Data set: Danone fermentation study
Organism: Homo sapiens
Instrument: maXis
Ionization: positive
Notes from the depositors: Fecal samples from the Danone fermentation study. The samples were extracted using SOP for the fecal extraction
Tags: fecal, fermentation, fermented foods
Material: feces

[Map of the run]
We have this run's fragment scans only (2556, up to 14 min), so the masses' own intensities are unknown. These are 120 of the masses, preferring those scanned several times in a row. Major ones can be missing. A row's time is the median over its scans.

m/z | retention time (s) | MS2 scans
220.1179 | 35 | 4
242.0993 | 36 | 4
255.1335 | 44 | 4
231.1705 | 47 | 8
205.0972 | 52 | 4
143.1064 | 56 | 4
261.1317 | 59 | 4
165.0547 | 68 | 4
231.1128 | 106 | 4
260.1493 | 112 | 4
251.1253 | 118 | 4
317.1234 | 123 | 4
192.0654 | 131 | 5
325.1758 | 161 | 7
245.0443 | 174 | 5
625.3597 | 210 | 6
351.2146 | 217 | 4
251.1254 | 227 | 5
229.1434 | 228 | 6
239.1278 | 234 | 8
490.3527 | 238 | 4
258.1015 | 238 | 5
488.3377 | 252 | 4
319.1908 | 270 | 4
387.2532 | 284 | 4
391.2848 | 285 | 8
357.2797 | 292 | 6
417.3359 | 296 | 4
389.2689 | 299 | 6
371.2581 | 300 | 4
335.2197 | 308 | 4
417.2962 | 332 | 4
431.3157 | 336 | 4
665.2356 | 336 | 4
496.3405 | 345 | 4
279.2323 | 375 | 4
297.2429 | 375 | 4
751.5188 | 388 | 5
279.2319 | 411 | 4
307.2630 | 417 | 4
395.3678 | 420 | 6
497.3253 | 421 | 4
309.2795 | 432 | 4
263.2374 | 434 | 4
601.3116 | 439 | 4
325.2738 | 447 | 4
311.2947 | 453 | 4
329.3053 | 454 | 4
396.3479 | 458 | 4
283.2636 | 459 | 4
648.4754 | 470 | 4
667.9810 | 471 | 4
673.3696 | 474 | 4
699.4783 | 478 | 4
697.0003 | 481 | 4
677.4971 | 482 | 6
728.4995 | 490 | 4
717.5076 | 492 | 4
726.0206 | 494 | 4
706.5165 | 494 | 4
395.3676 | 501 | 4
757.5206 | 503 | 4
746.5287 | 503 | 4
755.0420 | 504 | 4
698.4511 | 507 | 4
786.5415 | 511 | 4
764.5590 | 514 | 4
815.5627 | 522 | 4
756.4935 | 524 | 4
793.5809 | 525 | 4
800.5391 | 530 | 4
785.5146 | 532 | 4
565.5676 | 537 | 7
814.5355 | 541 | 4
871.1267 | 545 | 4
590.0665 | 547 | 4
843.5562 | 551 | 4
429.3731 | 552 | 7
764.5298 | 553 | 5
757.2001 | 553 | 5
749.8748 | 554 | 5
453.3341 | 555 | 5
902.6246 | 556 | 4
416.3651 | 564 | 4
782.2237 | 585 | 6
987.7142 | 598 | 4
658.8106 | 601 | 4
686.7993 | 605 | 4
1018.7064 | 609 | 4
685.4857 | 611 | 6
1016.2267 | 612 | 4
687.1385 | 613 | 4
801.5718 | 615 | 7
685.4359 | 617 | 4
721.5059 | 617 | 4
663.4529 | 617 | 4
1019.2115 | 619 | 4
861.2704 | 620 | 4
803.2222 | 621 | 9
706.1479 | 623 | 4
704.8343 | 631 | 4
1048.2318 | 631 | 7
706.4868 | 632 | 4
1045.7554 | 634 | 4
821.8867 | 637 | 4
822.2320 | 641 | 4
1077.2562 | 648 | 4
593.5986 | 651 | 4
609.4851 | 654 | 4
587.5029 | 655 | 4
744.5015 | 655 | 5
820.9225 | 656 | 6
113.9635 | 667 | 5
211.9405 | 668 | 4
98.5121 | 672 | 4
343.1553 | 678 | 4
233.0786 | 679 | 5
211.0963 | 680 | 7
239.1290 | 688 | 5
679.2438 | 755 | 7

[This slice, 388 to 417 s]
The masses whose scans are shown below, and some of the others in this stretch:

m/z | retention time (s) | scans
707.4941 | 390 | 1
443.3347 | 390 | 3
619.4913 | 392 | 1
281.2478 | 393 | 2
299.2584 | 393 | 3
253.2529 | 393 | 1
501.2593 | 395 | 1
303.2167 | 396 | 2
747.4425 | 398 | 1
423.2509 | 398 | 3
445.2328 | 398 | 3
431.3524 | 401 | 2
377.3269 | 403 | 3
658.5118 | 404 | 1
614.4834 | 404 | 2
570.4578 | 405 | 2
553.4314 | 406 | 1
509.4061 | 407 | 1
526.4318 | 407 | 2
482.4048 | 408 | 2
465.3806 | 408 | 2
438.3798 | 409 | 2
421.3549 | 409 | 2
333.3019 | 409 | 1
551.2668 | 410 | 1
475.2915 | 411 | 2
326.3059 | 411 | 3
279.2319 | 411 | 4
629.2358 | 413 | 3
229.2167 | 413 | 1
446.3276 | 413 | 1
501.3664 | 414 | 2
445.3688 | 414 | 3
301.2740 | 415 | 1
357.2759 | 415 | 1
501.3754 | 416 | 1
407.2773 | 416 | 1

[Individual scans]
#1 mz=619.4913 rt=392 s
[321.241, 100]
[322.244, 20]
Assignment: Best ion formula, uncertain: C36H68NaO6+. (p = 0.82).
Assigned peaks: 321.241 C18H34NaO3+

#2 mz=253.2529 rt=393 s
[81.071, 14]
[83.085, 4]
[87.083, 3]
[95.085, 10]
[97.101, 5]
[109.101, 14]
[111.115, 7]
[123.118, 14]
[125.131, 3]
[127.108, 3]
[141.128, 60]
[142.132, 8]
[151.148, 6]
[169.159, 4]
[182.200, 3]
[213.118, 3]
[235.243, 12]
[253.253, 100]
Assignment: Likely formula C17H32O ([M+H]+, ion C17H33O+). (p = 0.88).
Assigned peaks: 83.085 C6H11+ (loss of C11H22O); 95.085 C7H11+ (loss of C10H22O); 97.101 C7H13+ (loss of C10H20O); 109.101 C8H13+ (loss of C9H20O); 141.128 C9H17O+ (loss of C8H16); 151.148 C11H19+ (loss of C6H14O); 169.159 C11H21O+ (loss of C6H12); 235.243 C17H31+ (loss of H2O); 253.253 C17H33O+ precursor

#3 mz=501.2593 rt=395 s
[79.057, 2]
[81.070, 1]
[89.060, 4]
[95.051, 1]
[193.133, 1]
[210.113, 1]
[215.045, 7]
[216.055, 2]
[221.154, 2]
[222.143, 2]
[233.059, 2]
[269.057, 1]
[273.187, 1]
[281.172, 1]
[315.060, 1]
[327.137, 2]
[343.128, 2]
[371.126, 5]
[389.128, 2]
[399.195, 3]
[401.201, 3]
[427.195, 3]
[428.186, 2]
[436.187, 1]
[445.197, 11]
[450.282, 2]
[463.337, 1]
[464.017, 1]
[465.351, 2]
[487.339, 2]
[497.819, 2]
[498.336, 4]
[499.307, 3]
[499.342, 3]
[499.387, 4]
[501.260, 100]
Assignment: Best ion formula, uncertain: C27H37N2O7+.

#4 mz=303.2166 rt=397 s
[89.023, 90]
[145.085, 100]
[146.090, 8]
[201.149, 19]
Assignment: Likely dibutyl 2-butoxybutanedioate, CCCCOC(=O)CC(OCCCC)C(=O)OCCCC (C16H30O5, [M+H]+). (p = 0.72).
Assigned peaks: 89.023 C3H5O3+; 145.085 C7H13O3+ (loss of C9H18O2); 201.149 C11H21O3+ (loss of C5H10O2)
Chance of each structure for C16H30O5 [M+H]+: 72% dibutyl 2-butoxybutanedioate, CCCCOC(=O)CC(OCCCC)C(=O)OCCCC; 3% bis(2-methylpropyl) 2-(2-methylpropoxy)butanedioate, CC(C)COC(=O)CC(OCC(C)C)C(=O)OCC(C)C; 25% not listed

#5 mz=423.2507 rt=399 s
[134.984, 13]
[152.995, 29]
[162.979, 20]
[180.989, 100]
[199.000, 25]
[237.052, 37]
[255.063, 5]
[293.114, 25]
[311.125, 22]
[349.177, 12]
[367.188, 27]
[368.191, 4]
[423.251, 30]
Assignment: Likely dibutyl 2-dibutoxyphosphorylbutanedioate, CCCCOC(=O)CC(C(=O)OCCCC)P(=O)(OCCCC)OCCCC (C20H39O7P, [M+H]+). (p = 0.76).
Assigned peaks: 134.984 C3H4O4P+; 152.995 C3H6O5P+; 162.979 C4H4O5P+; 180.989 C4H6O6P+; 199.000 C4H8O7P+; 237.052 C8H14O6P+ (loss of C12H26O); 255.063 C8H16O7P+ (loss of C12H24); 293.114 C12H22O6P+ (loss of C8H18O); 311.125 C12H24O7P+ (loss of C8H16); 349.177 C16H30O6P+ (loss of C4H10O); 367.188 C16H32O7P+ (loss of C4H8); 423.251 C20H40O7P+ precursor
Chance of each structure for C20H39O7P [M+H]+: 76% dibutyl 2-dibutoxyphosphorylbutanedioate, CCCCOC(=O)CC(C(=O)OCCCC)P(=O)(OCCCC)OCCCC; 24% not listed

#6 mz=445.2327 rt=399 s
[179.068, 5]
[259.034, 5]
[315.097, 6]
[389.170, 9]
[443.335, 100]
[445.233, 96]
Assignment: Appears at about the same time as scan 5, and the two masses fit one molecule, C20H39O7P, as [M+H]+ there and [M+Na]+ here. That would make the ion C20H39NaO7P+.

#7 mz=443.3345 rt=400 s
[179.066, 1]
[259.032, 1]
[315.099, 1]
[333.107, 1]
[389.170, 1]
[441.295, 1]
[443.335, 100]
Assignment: Ion formula C23H48NaO6+; adduct and structure open. Another ion of the same compound would help confirm this.

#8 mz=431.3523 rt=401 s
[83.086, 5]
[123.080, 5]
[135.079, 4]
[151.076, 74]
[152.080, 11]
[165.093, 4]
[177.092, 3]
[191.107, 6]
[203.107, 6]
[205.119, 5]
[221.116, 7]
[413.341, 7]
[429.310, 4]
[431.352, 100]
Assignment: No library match. Formula candidates: C28H47O3+ 0.91. Under C28H47O3+: fragments: 413.341 C28H45O2+, 203.107 C13H15O2+, 191.107 C12H15O2+, 151.076 C9H11O2+, 123.080 C8H11O+, 83.086 C6H11+.

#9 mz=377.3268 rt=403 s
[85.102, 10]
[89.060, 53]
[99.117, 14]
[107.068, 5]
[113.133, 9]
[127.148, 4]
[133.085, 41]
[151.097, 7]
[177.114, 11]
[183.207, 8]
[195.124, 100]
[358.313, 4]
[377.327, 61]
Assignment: Best ion formula, uncertain: C21H45O5+. Another ion of the same compound would help confirm this.

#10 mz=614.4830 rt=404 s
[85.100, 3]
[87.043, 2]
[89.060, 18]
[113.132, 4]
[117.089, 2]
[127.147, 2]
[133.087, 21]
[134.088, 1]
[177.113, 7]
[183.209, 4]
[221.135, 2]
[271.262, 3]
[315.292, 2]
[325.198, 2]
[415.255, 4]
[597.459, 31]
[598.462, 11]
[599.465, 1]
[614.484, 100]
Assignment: Best ion formula, uncertain: C31H68NO10+. Another ion of the same compound would help confirm this. (p = 0.84).
Assigned peaks: 89.060 C4H9O2+; 113.132 C8H17+; 133.087 C6H13O3+; 177.113 C8H17O4+; 271.262 C17H35O2+; 415.255 C18H39O10+ (loss of C13H29N); 597.459 C31H65O10+ (loss of NH3); 614.484 C31H68NO10+ precursor

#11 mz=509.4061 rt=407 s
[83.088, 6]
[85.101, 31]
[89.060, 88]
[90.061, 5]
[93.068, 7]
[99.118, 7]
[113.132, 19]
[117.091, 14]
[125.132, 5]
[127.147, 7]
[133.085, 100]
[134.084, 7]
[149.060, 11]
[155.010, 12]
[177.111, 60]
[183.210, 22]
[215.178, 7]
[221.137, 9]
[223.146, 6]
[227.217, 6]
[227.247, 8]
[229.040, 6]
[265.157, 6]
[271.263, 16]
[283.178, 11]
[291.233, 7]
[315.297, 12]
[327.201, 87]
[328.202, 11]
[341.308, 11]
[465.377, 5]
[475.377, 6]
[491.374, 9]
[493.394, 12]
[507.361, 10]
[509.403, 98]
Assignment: Likely formula C27H56O8 ([M+H]+, ion C27H57O8+). (p = 0.85).
Assigned peaks: 85.101 C6H13+; 113.132 C8H17+; 117.091 C6H13O2+; 125.132 C9H17+; 149.060 C9H9O2+; 183.210 C13H27+; 271.263 C17H35O2+; 327.201 C14H31O8+ (loss of C13H26); 465.377 C25H53O7+ (loss of C2H4O); 509.403 C27H57O8+ precursor
Chance of each structure for C27H56O8 [M+H]+: 27% CCCCCCCCCCCCCOCCOCCOCCOCCOCCOCCOCCO; 11% CC(C)CCCCCCCCCCOCCOCCOCCOCCOCCOCCOCCO; 62% not listed

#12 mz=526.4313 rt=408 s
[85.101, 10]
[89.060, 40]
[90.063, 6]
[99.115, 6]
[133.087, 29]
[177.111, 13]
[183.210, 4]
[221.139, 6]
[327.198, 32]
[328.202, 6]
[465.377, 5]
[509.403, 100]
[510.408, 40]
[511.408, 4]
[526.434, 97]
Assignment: Elutes with scan 11, and the two masses fit one molecule, C27H56O8, as [M+H]+ there and [M+NH4]+ here. So this ion is probably C27H60NO8+.
Assigned peaks: 85.101 C6H13+; 183.210 C13H27+; 465.377 C25H53O7+ (loss of C2H7NO); 509.403 C27H57O8+ (loss of NH3); 526.434 C27H60NO8+ precursor

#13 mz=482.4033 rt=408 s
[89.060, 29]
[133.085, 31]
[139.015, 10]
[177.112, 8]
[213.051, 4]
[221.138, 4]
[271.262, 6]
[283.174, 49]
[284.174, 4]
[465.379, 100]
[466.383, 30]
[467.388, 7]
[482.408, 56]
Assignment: Likely formula C25H52O7 ([M+NH4]+, ion C25H56NO7+). (p = 0.89). Likely class: Organooxygen compounds.
Assigned peaks: 283.174 C12H27O7+ (loss of C13H29N); 465.379 C25H53O7+ (loss of NH3); 482.408 C25H56NO7+ precursor
Chance of each structure for C25H52O7 [M+NH4]+: 33% CCCCCCCCCCCCCOCCOCCOCCOCCOCCOCCO; 15% CC(C)CCCCCCCCCCOCCOCCOCCOCCOCCOCCO; 52% not listed

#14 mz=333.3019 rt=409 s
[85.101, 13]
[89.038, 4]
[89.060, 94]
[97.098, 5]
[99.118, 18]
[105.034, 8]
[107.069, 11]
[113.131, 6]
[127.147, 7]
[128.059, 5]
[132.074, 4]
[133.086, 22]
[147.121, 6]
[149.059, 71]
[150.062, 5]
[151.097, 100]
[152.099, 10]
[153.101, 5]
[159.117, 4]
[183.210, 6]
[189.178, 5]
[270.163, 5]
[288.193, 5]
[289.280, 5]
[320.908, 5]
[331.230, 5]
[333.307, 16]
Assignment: Tentatively 2-[2-(2-tridecoxyethoxy)ethoxy]ethanol, CCCCCCCCCCCCCOCCOCCOCCO or a related isomer (C19H40O4, [M+H]+). (p = 0.51). Likely class: Organooxygen compounds.
Assigned peaks: 85.101 C6H13+; 99.118 C7H15+; 151.097 C6H15O4+ (loss of C13H26); 183.210 C13H27+ (loss of C6H14O4)
Chance of each structure for C19H40O4 [M+H]+: 41% 2-[2-(2-tridecoxyethoxy)ethoxy]ethanol, CCCCCCCCCCCCCOCCOCCOCCO; 59% not listed

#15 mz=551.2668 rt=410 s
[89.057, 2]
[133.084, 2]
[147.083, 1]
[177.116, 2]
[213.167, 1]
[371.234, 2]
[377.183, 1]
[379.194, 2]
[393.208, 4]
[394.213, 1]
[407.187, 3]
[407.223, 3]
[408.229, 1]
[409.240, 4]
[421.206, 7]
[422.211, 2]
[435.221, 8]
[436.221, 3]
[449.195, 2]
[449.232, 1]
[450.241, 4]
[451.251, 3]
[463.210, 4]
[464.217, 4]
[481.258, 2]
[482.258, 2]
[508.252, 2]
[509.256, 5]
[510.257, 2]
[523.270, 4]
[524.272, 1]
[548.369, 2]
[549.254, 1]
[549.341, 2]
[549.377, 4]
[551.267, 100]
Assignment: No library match. Formula: undetermined. Losses from the precursor: CO to 523.270, C2H2O to 509.256.

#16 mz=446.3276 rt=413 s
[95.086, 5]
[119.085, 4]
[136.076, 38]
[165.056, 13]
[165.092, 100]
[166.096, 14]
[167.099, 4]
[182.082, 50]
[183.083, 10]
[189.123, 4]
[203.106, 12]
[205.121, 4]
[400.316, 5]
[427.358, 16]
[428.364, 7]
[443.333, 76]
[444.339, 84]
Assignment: Ion formula C27H44NO4+; adduct and structure open. (p = 0.94). Likely class: Carboxylic acids and derivatives.
Assigned peaks: 95.086 C7H11+; 119.085 C9H11+; 136.076 C8H10NO+; 165.056 C12H7N+•; 165.092 C10H13O2+; 182.082 C9H12NO3+; 203.106 C13H15O2+; 205.121 C13H17O2+

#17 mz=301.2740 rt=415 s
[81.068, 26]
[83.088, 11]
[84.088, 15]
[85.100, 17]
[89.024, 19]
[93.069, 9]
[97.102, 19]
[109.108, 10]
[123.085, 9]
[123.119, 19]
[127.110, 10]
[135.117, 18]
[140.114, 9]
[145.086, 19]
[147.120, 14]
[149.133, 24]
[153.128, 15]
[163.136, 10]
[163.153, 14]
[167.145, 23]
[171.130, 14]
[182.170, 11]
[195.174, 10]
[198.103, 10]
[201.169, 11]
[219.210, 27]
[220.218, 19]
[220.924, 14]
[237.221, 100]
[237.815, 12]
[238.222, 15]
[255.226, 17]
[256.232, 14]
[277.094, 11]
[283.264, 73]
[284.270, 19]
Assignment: Ion formula C18H37O3+; adduct and structure open. (p = 0.99). Likely class: Fatty Acyls.
Assigned peaks: 85.100 C6H13+; 93.069 C7H9+; 97.102 C7H13+; 135.117 C10H15+; 145.086 C7H13O3+ (loss of C11H24); 149.133 C11H17+; 153.128 C10H17O+; 219.210 C16H27+; 237.221 C16H29O+; 283.264 C18H35O2+ (loss of H2O)
Chance of each structure for C18H36O3 [M+H]+: 7% 2-hydroxyoctadecanoate, CCCCCCCCCCCCCCCCC(O)C(=O)O; 3% methyl 14-methoxyhexadecanoate, CCC(CCCCCCCCCCCCC(=O)OC)OC; 3% methyl 12-methoxyhexadecanoate, CCCCC(CCCCCCCCCCC(=O)OC)OC; 87% not listed

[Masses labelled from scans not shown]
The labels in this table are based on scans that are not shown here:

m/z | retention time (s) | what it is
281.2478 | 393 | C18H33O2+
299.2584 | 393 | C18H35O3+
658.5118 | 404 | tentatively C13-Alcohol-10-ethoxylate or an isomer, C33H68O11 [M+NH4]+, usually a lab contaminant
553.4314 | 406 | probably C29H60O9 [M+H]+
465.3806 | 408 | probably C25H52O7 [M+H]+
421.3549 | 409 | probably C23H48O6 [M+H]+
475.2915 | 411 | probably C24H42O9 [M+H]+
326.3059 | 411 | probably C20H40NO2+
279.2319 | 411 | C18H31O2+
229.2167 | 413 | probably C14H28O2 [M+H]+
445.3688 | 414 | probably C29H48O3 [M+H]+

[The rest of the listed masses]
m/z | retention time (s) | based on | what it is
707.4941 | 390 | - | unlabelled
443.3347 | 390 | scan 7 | probably C23H48NaO6+
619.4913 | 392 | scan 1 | tentatively C36H68NaO6+
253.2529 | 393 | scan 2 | probably C17H32O [M+H]+
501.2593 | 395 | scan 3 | tentatively C27H37N2O7+
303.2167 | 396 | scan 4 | likely dibutyl 2-butoxybutanedioate, C16H30O5 [M+H]+, usually a lab contaminant
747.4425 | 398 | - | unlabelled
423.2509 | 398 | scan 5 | likely dibutyl 2-dibutoxyphosphorylbutanedioate, C20H39O7P [M+H]+, usually a lab contaminant
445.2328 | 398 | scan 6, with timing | probably [M+Na]+ of the molecule that gives 423.2509 (likely dibutyl 2-dibutoxyphosphorylbutanedioate), usually a lab contaminant
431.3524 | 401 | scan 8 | unlabelled
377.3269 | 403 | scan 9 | tentatively C21H45O5+
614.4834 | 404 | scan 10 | tentatively C31H68NO10+, in a PEG-type series, so probably a contaminant
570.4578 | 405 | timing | probably [M+NH4]+ of the molecule that gives 553.4314 (C29H60O9)
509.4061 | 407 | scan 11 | probably C27H56O8 [M+H]+
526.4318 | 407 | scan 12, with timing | probably [M+NH4]+ of the molecule that gives 509.4061 (C27H56O8)
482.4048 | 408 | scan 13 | probably C25H52O7 [M+NH4]+, in a PEG-type series, so probably a contaminant
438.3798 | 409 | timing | probably [M+NH4]+ of the molecule that gives 421.3549 (C23H48O6)
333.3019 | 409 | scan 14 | tentatively 2-[2-(2-tridecoxyethoxy)ethoxy]ethanol or an isomer, C19H40O4 [M+H]+, usually a lab contaminant
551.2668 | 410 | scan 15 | unlabelled
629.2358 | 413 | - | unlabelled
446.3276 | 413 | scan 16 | C27H44NO4+
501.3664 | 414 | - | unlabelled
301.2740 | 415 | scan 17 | C18H37O3+
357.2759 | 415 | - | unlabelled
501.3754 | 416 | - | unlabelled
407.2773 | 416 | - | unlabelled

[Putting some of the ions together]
- At 398 s, 2 masses probably come from one molecule, likely dibutyl 2-dibutoxyphosphorylbutanedioate (C20H39O7P), usually a lab contaminant: 423.2509 [M+H]+ and 445.2328 [M+Na]+.
- At 406 s, 2 masses probably come from one molecule, C29H60O9: 553.4314 [M+H]+ and 570.4578 [M+NH4]+.
- At 407 s, 2 masses probably come from one molecule, C27H56O8: 509.4061 [M+H]+ and 526.4318 [M+NH4]+.
- At 409 s, 2 masses probably come from one molecule, C23H48O6: 421.3549 [M+H]+ and 438.3798 [M+NH4]+.